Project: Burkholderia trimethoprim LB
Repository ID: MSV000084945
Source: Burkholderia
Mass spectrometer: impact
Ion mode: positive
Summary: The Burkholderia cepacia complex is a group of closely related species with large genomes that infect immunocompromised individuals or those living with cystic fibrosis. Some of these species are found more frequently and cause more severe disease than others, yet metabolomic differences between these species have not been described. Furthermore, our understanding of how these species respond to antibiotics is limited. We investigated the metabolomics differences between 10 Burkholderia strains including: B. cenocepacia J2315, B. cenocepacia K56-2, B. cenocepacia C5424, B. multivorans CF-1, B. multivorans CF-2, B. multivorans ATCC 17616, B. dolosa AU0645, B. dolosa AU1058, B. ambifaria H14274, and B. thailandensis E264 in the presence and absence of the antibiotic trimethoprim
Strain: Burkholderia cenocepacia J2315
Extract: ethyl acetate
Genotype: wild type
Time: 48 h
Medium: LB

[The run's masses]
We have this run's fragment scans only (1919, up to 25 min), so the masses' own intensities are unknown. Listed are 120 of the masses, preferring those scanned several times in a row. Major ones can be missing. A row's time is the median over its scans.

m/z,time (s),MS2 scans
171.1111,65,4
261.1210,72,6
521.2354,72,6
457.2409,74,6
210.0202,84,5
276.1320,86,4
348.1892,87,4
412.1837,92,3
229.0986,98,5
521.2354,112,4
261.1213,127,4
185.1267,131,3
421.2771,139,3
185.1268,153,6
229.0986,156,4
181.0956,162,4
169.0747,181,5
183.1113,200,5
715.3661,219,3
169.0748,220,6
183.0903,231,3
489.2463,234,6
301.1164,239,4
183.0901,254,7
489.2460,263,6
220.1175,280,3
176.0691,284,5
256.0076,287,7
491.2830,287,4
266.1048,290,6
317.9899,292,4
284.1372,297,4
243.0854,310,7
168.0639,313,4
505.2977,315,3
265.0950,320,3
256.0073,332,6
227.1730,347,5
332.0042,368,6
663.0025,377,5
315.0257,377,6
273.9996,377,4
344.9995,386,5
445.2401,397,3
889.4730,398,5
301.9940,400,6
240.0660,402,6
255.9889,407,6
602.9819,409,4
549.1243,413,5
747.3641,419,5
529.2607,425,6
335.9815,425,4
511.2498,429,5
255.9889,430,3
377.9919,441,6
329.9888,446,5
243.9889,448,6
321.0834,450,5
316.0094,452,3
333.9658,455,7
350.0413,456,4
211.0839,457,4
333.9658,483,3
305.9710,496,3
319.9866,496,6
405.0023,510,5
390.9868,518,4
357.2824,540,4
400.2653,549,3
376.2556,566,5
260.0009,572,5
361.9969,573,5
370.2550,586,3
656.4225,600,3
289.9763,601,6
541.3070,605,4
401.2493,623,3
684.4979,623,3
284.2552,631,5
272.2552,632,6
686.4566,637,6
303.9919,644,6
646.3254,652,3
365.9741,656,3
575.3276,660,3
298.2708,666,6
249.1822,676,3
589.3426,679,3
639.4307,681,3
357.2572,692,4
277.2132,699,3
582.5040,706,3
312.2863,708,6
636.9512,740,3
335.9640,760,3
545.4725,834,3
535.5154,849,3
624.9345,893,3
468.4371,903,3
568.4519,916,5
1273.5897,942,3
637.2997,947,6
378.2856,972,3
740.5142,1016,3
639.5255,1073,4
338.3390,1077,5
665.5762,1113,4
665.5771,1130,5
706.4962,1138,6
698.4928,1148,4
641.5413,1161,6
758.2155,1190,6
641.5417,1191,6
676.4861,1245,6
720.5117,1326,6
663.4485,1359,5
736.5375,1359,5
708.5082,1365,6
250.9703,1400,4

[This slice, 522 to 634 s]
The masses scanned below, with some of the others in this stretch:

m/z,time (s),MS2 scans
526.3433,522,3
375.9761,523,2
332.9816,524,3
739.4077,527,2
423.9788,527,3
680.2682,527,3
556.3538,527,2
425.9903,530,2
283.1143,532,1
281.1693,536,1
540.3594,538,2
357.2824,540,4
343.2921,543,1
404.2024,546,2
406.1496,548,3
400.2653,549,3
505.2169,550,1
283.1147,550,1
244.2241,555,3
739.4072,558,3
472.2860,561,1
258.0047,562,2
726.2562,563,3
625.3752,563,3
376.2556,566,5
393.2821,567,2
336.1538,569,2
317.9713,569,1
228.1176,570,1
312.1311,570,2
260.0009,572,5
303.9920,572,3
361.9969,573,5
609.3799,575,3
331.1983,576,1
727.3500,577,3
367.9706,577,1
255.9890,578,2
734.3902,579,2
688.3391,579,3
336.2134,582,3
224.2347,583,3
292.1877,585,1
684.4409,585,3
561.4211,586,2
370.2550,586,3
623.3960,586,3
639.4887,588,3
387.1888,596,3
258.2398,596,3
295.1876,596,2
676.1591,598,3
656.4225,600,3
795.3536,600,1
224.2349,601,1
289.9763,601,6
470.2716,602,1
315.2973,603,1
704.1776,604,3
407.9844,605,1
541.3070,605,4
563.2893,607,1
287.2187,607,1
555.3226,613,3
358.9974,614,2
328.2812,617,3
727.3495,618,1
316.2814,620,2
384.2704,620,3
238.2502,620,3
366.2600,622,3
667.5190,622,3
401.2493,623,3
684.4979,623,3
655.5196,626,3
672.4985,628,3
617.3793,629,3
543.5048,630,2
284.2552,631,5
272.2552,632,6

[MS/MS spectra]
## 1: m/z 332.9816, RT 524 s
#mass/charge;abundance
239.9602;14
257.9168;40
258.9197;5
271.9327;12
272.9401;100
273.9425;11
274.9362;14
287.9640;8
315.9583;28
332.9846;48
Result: Likely inorganic or metal-containing ion.

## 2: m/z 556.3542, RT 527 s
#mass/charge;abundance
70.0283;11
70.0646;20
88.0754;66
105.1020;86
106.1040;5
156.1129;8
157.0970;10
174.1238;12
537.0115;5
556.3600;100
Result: Formula candidates: C28H50N3O8+, score 0.50. If right, neutral C28H49N3O8, [M+H]+. Assuming C28H50N3O8+: fragment formulas: 174.1238 C7H16N3O2+, 157.0970 C7H13N2O2+, 156.1129 C7H14N3O+, 105.1020 C4H13N2O+, 88.0754 C4H10NO+, 70.0646 C4H8N+, 70.0283 C3H4NO+.

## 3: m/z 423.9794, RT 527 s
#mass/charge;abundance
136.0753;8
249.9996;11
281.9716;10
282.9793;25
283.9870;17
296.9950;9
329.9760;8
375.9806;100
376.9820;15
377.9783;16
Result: Likely inorganic or metal-containing ion.

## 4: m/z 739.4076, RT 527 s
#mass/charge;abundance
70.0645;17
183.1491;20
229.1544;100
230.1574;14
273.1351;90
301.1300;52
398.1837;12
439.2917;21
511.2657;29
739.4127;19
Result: C37H55N8O8+; most likely C37H54N8O8 as [M+H]+. No structure assigned.
Annotated peaks: 70.0645 = C4H8N+; 183.1491 = C10H19N2O+; 229.1544 = C11H21N2O3+; 273.1351 = C16H19NO3+•; 739.4127 = precursor

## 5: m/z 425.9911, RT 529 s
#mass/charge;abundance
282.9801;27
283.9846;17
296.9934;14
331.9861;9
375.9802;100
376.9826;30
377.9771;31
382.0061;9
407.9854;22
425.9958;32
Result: Likely inorganic or metal-containing ion.

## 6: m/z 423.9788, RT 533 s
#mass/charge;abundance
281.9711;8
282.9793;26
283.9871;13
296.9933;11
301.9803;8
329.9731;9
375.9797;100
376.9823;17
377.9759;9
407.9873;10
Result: Likely inorganic or metal-containing ion.

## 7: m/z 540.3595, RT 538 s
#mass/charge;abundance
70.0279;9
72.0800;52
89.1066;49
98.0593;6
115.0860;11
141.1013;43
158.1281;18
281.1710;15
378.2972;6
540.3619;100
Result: Formula candidates: C28H50N3O7+, score 0.39. By mass alone: 158.1281 C7H16N3O+, 115.0860 C5H11N2O+, 89.1066 C4H13N2+, 72.0800 C4H10N+, 70.0279 C3H4NO+.

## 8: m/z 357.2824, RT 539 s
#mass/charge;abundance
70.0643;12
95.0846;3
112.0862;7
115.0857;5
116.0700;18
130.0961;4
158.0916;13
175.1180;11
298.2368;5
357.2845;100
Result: Tentatively Arg-C12:0, CCCCCCCCCCCC(=O)NC(CCCNC(=N)N)C(=O)O or a related isomer (C18H36N4O3, [M+H]+). Class: Carboxylic acids and derivatives.
Annotated peaks: 70.0643 = C4H8N+; 95.0846 = C7H11+; 112.0862 = C5H10N3+; 115.0857 = C5H11N2O+; 116.0700 = C5H10NO2+; 158.0916 = C6H12N3O2+; 175.1180 = C6H15N4O2+; 298.2368 = C17H32NO3+; 357.2845 = precursor

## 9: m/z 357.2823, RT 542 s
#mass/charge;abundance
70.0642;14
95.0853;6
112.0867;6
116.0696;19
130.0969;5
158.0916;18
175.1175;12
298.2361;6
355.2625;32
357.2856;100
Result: The ion is C18H37N4O3+.
Annotated peaks: 70.0642 = C4H8N+; 95.0853 = C7H11+; 112.0867 = C5H10N3+; 116.0696 = C5H10NO2+; 130.0969 = C5H12N3O+; 158.0916 = C6H12N3O2+; 298.2361 = C17H32NO3+; 357.2856 = precursor

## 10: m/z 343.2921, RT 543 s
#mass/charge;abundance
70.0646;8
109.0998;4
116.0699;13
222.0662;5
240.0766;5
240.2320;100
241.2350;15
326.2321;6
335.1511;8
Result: The ion is C19H39N2O3+. Class: Carboxylic acids and derivatives.
Annotated peaks: 70.0646 = C4H8N+; 116.0699 = C5H10NO2+; 240.2320 = C15H30NO+

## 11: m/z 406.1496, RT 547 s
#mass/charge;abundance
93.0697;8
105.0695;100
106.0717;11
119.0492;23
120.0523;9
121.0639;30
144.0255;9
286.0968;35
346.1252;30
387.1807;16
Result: By mass alone: 105.0695 C8H9+, 93.0697 C7H9+.

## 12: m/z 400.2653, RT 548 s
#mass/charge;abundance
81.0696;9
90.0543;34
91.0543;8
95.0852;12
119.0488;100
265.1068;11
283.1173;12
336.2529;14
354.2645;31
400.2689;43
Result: C21H38NO6+; most likely C21H37NO6 as [M+H]+. No structure assigned.
Annotated peaks: 81.0696 = C6H9+; 90.0543 = C3H8NO2+; 91.0543 = C7H7+; 95.0852 = C7H11+; 119.0488 = C8H7O+; 336.2529 = C20H34NO3+; 400.2689 = precursor

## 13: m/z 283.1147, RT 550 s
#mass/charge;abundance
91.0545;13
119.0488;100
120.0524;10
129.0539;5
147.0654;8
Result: Formula candidates: C14H19O6+, score 0.77. If right, neutral C14H18O6, [M+H]+. Assuming C14H19O6+: assigned ions: 147.0654 C6H11O4+, 129.0539 C6H9O3+, 119.0488 C8H7O+, 91.0545 C7H7+.

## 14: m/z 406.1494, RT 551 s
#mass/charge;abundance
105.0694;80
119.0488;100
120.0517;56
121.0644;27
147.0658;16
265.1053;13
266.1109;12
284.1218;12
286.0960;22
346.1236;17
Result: By mass alone: 147.0658 C7H7N4+, 121.0644 C8H9O+, 105.0694 C8H9+.

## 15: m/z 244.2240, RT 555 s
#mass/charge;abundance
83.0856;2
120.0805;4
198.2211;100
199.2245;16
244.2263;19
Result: C14H30NO2+; most likely C14H29NO2 as [M+H]+. No structure assigned. Class: Carboxylic acids and derivatives.
Ranked candidates for C14H29NO2 [M+H]+: 2-Amino-tetradecanoic acid, CCCCCCCCCCCCC(N)C(=O)O: 0.45; CC(C)CCCCCCCCCC(N)C(=O)O (in silico): 0.06; not listed: 0.49
Annotated peaks: 198.2211 = C13H28N+; 244.2263 = precursor

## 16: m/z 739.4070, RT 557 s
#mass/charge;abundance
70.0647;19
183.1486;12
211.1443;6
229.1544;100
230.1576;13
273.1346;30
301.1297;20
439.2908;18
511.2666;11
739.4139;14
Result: C37H55N8O8+; most likely C37H54N8O8 as [M+H]+. No structure assigned. Class: Carboxylic acids and derivatives.
Annotated peaks: 70.0647 = C4H8N+; 183.1486 = C10H19N2O+; 211.1443 = C11H19N2O2+; 229.1544 = C11H21N2O3+; 273.1346 = C14H17N4O2+; 301.1297 = C15H17N4O3+; 739.4139 = precursor

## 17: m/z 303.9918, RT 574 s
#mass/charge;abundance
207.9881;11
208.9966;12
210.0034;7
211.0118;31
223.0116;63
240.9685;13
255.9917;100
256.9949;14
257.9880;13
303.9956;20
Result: Precursor loses CH2O2 to 257.9880, CH4S to 255.9917.

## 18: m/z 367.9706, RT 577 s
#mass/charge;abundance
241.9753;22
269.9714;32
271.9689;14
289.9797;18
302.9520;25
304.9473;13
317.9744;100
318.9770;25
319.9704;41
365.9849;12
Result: Likely inorganic or metal-containing ion.

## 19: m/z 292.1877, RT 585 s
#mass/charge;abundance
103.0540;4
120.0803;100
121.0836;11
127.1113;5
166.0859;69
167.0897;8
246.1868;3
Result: The ion is C17H26NO3+. Class: Carboxylic acids and derivatives.
Annotated peaks: 120.0803 = C8H10N+; 127.1113 = C8H15O+; 166.0859 = C9H12NO2+

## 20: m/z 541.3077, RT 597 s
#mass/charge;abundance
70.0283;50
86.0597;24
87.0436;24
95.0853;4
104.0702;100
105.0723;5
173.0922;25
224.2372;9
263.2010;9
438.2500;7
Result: By mass alone: 104.0702 C4H10NO2+, 87.0436 C4H7O2+, 86.0597 C4H8NO+, 70.0283 C3H4NO+.

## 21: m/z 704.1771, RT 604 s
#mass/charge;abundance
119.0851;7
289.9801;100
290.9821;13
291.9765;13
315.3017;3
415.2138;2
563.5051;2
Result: Formula candidates: C27H41NNaO15P2+, score 0.08. By mass alone: 119.0851 C9H11+.

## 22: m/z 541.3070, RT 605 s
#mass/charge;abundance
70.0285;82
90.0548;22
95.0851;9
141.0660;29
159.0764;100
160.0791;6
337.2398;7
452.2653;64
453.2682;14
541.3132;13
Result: Best ion formula, uncertain: C27H45N2O9+.
Annotated peaks: 70.0285 = C3H4NO+; 90.0548 = C3H8NO2+; 95.0851 = C7H11+; 141.0660 = C6H9N2O2+; 159.0764 = C6H11N2O3+; 452.2653 = C27H36N2O4+•; 541.3132 = precursor

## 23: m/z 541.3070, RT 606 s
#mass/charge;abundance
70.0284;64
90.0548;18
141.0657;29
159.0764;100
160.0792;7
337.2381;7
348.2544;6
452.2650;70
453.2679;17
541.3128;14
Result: Best ion formula, uncertain: C27H45N2O9+.
Annotated peaks: 70.0284 = C3H4NO+; 90.0548 = C3H8NO2+; 141.0657 = C6H9N2O2+; 159.0764 = C6H11N2O3+; 452.2650 = C27H36N2O4+•; 541.3128 = precursor

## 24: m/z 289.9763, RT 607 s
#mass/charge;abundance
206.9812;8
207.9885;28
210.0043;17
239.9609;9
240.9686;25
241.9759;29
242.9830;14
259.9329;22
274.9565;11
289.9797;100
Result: Likely inorganic or metal-containing ion.

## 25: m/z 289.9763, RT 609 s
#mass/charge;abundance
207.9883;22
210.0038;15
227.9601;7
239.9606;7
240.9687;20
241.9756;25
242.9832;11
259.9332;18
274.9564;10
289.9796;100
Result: Likely inorganic or metal-containing ion.

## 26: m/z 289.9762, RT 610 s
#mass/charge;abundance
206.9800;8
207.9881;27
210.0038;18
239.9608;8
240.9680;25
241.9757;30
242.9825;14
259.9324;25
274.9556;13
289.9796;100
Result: Likely inorganic or metal-containing ion.

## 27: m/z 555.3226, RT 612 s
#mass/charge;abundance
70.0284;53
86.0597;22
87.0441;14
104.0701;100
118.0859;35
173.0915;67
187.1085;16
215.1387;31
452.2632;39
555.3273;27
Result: By mass alone: 173.0915 C7H13N2O3+, 118.0859 C5H12NO2+, 104.0701 C4H10NO2+, 87.0441 C4H7O2+, 86.0597 C4H8NO+, 70.0284 C3H4NO+.

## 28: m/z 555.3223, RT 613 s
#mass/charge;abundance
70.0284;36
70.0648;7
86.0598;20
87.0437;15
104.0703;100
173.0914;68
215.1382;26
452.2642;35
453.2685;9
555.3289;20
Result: By mass alone: 173.0914 C7H13N2O3+, 104.0703 C4H10NO2+, 87.0437 C4H7O2+, 86.0598 C4H8NO+, 70.0648 C4H8N+, 70.0284 C3H4NO+.

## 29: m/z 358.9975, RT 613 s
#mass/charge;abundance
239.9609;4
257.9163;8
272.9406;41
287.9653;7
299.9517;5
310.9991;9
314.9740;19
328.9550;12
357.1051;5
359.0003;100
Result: Likely inorganic or metal-containing ion.

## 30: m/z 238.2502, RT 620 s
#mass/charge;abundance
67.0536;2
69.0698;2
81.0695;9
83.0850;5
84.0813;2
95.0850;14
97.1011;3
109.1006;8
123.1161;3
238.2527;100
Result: C16H32N+; most likely C16H31N as [M+H]+. No structure assigned.
Annotated peaks: 67.0536 = C5H7+; 69.0698 = C5H9+; 81.0695 = C6H9+; 83.0850 = C6H11+; 84.0813 = C5H10N+; 95.0850 = C7H11+; 97.1011 = C7H13+; 109.1006 = C8H13+; 123.1161 = C9H15+; 238.2527 = precursor

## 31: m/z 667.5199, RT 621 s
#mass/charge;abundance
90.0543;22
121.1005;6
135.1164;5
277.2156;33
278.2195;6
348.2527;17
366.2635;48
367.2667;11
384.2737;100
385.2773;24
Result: Formula candidates: C38H71N2O7+, score 0.47. By mass alone: 135.1164 C10H15+, 121.1005 C9H13+, 90.0543 C3H8NO2+.

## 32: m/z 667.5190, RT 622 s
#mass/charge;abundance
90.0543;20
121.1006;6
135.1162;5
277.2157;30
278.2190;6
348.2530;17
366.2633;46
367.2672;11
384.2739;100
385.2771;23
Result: Formula candidates: C38H71N2O7+, score 0.48. By mass alone: 121.1006 C9H13+, 90.0543 C3H8NO2+.

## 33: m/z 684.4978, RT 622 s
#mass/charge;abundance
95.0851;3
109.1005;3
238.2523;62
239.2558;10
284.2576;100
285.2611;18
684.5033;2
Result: Formula candidates: C38H70NO9+, score 0.67. If right, neutral C38H69NO9, [M+H]+. Assuming C38H70NO9+: fragment formulas: 284.2576 C17H34NO2+, 238.2523 C16H32N+.

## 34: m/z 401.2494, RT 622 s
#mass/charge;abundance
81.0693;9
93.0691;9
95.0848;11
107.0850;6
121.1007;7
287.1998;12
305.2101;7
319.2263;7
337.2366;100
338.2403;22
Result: C21H37O7+; most likely C21H36O7 as [M+H]+. No structure assigned.
Annotated peaks: 81.0693 = C6H9+; 93.0691 = C7H9+; 95.0848 = C7H11+; 107.0850 = C8H11+; 121.1007 = C9H13+; 287.1998 = C19H27O2+; 305.2101 = C19H29O3+; 319.2263 = C20H31O3+; 337.2366 = C20H33O4+

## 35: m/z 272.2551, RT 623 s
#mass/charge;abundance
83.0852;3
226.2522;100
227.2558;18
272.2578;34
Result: Tentatively 2-aminohexadecanoic acid, CCCCCCCCCCCCCCC(N)C(=O)O or a related isomer (C16H33NO2, [M+H]+). Class: Carboxylic acids and derivatives.
Annotated peaks: 226.2522 = C15H32N+; 272.2578 = precursor

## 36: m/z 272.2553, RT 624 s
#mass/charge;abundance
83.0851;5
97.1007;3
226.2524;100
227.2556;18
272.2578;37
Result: Tentatively 2-aminohexadecanoic acid, CCCCCCCCCCCCCCC(N)C(=O)O or a related isomer (C16H33NO2, [M+H]+). Class: Carboxylic acids and derivatives.
Annotated peaks: 83.0851 = C6H11+; 226.2524 = C15H32N+; 272.2578 = precursor

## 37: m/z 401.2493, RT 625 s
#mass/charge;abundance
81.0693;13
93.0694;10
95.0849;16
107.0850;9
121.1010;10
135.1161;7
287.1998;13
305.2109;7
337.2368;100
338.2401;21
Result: C21H37O7+; most likely C21H36O7 as [M+H]+. No structure assigned.
Annotated peaks: 81.0693 = C6H9+; 93.0694 = C7H9+; 95.0849 = C7H11+; 107.0850 = C8H11+; 121.1010 = C9H13+; 135.1161 = C10H15+; 287.1998 = C19H27O2+; 305.2109 = C19H29O3+; 337.2368 = C20H33O4+

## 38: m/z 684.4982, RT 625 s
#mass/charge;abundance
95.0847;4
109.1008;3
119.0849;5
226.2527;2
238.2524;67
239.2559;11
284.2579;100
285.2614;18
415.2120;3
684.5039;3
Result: Formula candidates: C38H70NO9+, score 0.66. If right, neutral C38H69NO9, [M+H]+. Assuming C38H70NO9+: fragment formulas: 284.2579 C17H34NO2+, 238.2524 C16H32N+, 119.0849 C9H11+.

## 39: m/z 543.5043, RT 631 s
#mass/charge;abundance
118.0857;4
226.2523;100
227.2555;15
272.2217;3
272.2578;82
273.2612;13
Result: Appears at about the same time as scan 35, and the two masses fit one molecule, C16H33NO2, as [M+H]+ there and [2M+H]+ here. The ion is then C32H67N2O4+.
Annotated peaks: 226.2523 = C15H32N+; 272.2578 = C16H34NO2+

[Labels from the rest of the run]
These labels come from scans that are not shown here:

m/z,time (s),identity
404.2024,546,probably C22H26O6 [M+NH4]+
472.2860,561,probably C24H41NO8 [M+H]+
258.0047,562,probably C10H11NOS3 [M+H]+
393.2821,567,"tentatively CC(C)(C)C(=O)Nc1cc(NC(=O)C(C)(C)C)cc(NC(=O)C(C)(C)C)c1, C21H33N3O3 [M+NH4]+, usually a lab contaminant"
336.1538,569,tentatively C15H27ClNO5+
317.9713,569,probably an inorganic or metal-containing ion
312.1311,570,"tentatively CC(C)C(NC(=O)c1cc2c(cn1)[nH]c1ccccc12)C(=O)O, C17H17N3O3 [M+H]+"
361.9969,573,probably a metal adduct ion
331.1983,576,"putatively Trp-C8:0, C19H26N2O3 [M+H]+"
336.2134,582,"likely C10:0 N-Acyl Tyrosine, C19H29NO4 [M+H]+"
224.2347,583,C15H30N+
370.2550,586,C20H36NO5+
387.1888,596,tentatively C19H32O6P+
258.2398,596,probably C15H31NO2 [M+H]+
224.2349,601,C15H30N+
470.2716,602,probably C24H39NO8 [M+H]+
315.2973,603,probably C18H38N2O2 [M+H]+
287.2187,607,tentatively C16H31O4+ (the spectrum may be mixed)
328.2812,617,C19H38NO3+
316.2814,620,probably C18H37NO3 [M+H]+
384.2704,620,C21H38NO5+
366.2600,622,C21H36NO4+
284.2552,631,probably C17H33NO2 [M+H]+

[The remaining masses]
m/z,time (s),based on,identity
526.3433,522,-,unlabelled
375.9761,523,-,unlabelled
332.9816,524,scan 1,probably an inorganic or metal-containing ion
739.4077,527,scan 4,probably C37H54N8O8 [M+H]+
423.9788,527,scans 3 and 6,probably an inorganic or metal-containing ion
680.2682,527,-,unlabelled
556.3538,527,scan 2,unlabelled
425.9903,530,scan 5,probably an inorganic or metal-containing ion
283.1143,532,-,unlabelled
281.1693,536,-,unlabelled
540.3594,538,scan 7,unlabelled
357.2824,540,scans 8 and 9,"tentatively Arg-C12:0 or an isomer, C18H36N4O3 [M+H]+"
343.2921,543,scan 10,C19H39N2O3+
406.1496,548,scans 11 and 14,unlabelled
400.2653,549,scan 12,probably C21H37NO6 [M+H]+
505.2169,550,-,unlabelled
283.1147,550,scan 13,unlabelled
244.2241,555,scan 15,probably C14H29NO2 [M+H]+
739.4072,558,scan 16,probably C37H54N8O8 [M+H]+
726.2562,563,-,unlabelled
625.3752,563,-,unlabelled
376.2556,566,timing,"probably [M+H]+ of the molecule that gives 393.2821 (C21H33N3O3), usually a lab contaminant"
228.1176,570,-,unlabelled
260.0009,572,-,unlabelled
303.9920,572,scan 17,unlabelled
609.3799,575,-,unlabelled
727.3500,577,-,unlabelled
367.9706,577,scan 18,probably an inorganic or metal-containing ion
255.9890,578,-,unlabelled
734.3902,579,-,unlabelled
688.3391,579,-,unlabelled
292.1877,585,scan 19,C17H26NO3+
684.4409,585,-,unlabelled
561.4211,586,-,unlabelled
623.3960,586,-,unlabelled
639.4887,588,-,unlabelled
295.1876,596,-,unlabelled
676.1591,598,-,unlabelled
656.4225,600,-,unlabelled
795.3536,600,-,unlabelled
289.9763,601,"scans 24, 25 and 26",probably an inorganic or metal-containing ion
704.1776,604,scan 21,unlabelled
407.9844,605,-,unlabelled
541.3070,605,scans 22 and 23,tentatively C27H45N2O9+
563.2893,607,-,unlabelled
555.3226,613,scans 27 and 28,unlabelled
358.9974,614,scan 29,probably an inorganic or metal-containing ion
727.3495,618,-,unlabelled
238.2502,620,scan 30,probably C16H31N [M+H]+
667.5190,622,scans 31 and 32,unlabelled
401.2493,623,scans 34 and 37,probably C21H36O7 [M+H]+
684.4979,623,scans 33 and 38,unlabelled
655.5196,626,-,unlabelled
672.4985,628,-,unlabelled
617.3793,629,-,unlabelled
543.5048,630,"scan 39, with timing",probably [2M+H]+ of the molecule that gives 272.2552 (tentatively 2-aminohexadecanoic acid or an isomer)
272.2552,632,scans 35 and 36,"tentatively 2-aminohexadecanoic acid or an isomer, C16H33NO2 [M+H]+"

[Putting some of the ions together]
- At 567 s, 2 masses probably come from one molecule, tentatively CC(C)(C)C(=O)Nc1cc(NC(=O)C(C)(C)C)cc(NC(=O)C(C)(C)C)c1 (C21H33N3O3), usually a lab contaminant: 393.2821 [M+NH4]+ and 376.2556 [M+H]+.
- At 632 s, 2 masses probably come from one molecule, tentatively 2-aminohexadecanoic acid or an isomer (C16H33NO2): 272.2552 [M+H]+ and 543.5048 [2M+H]+.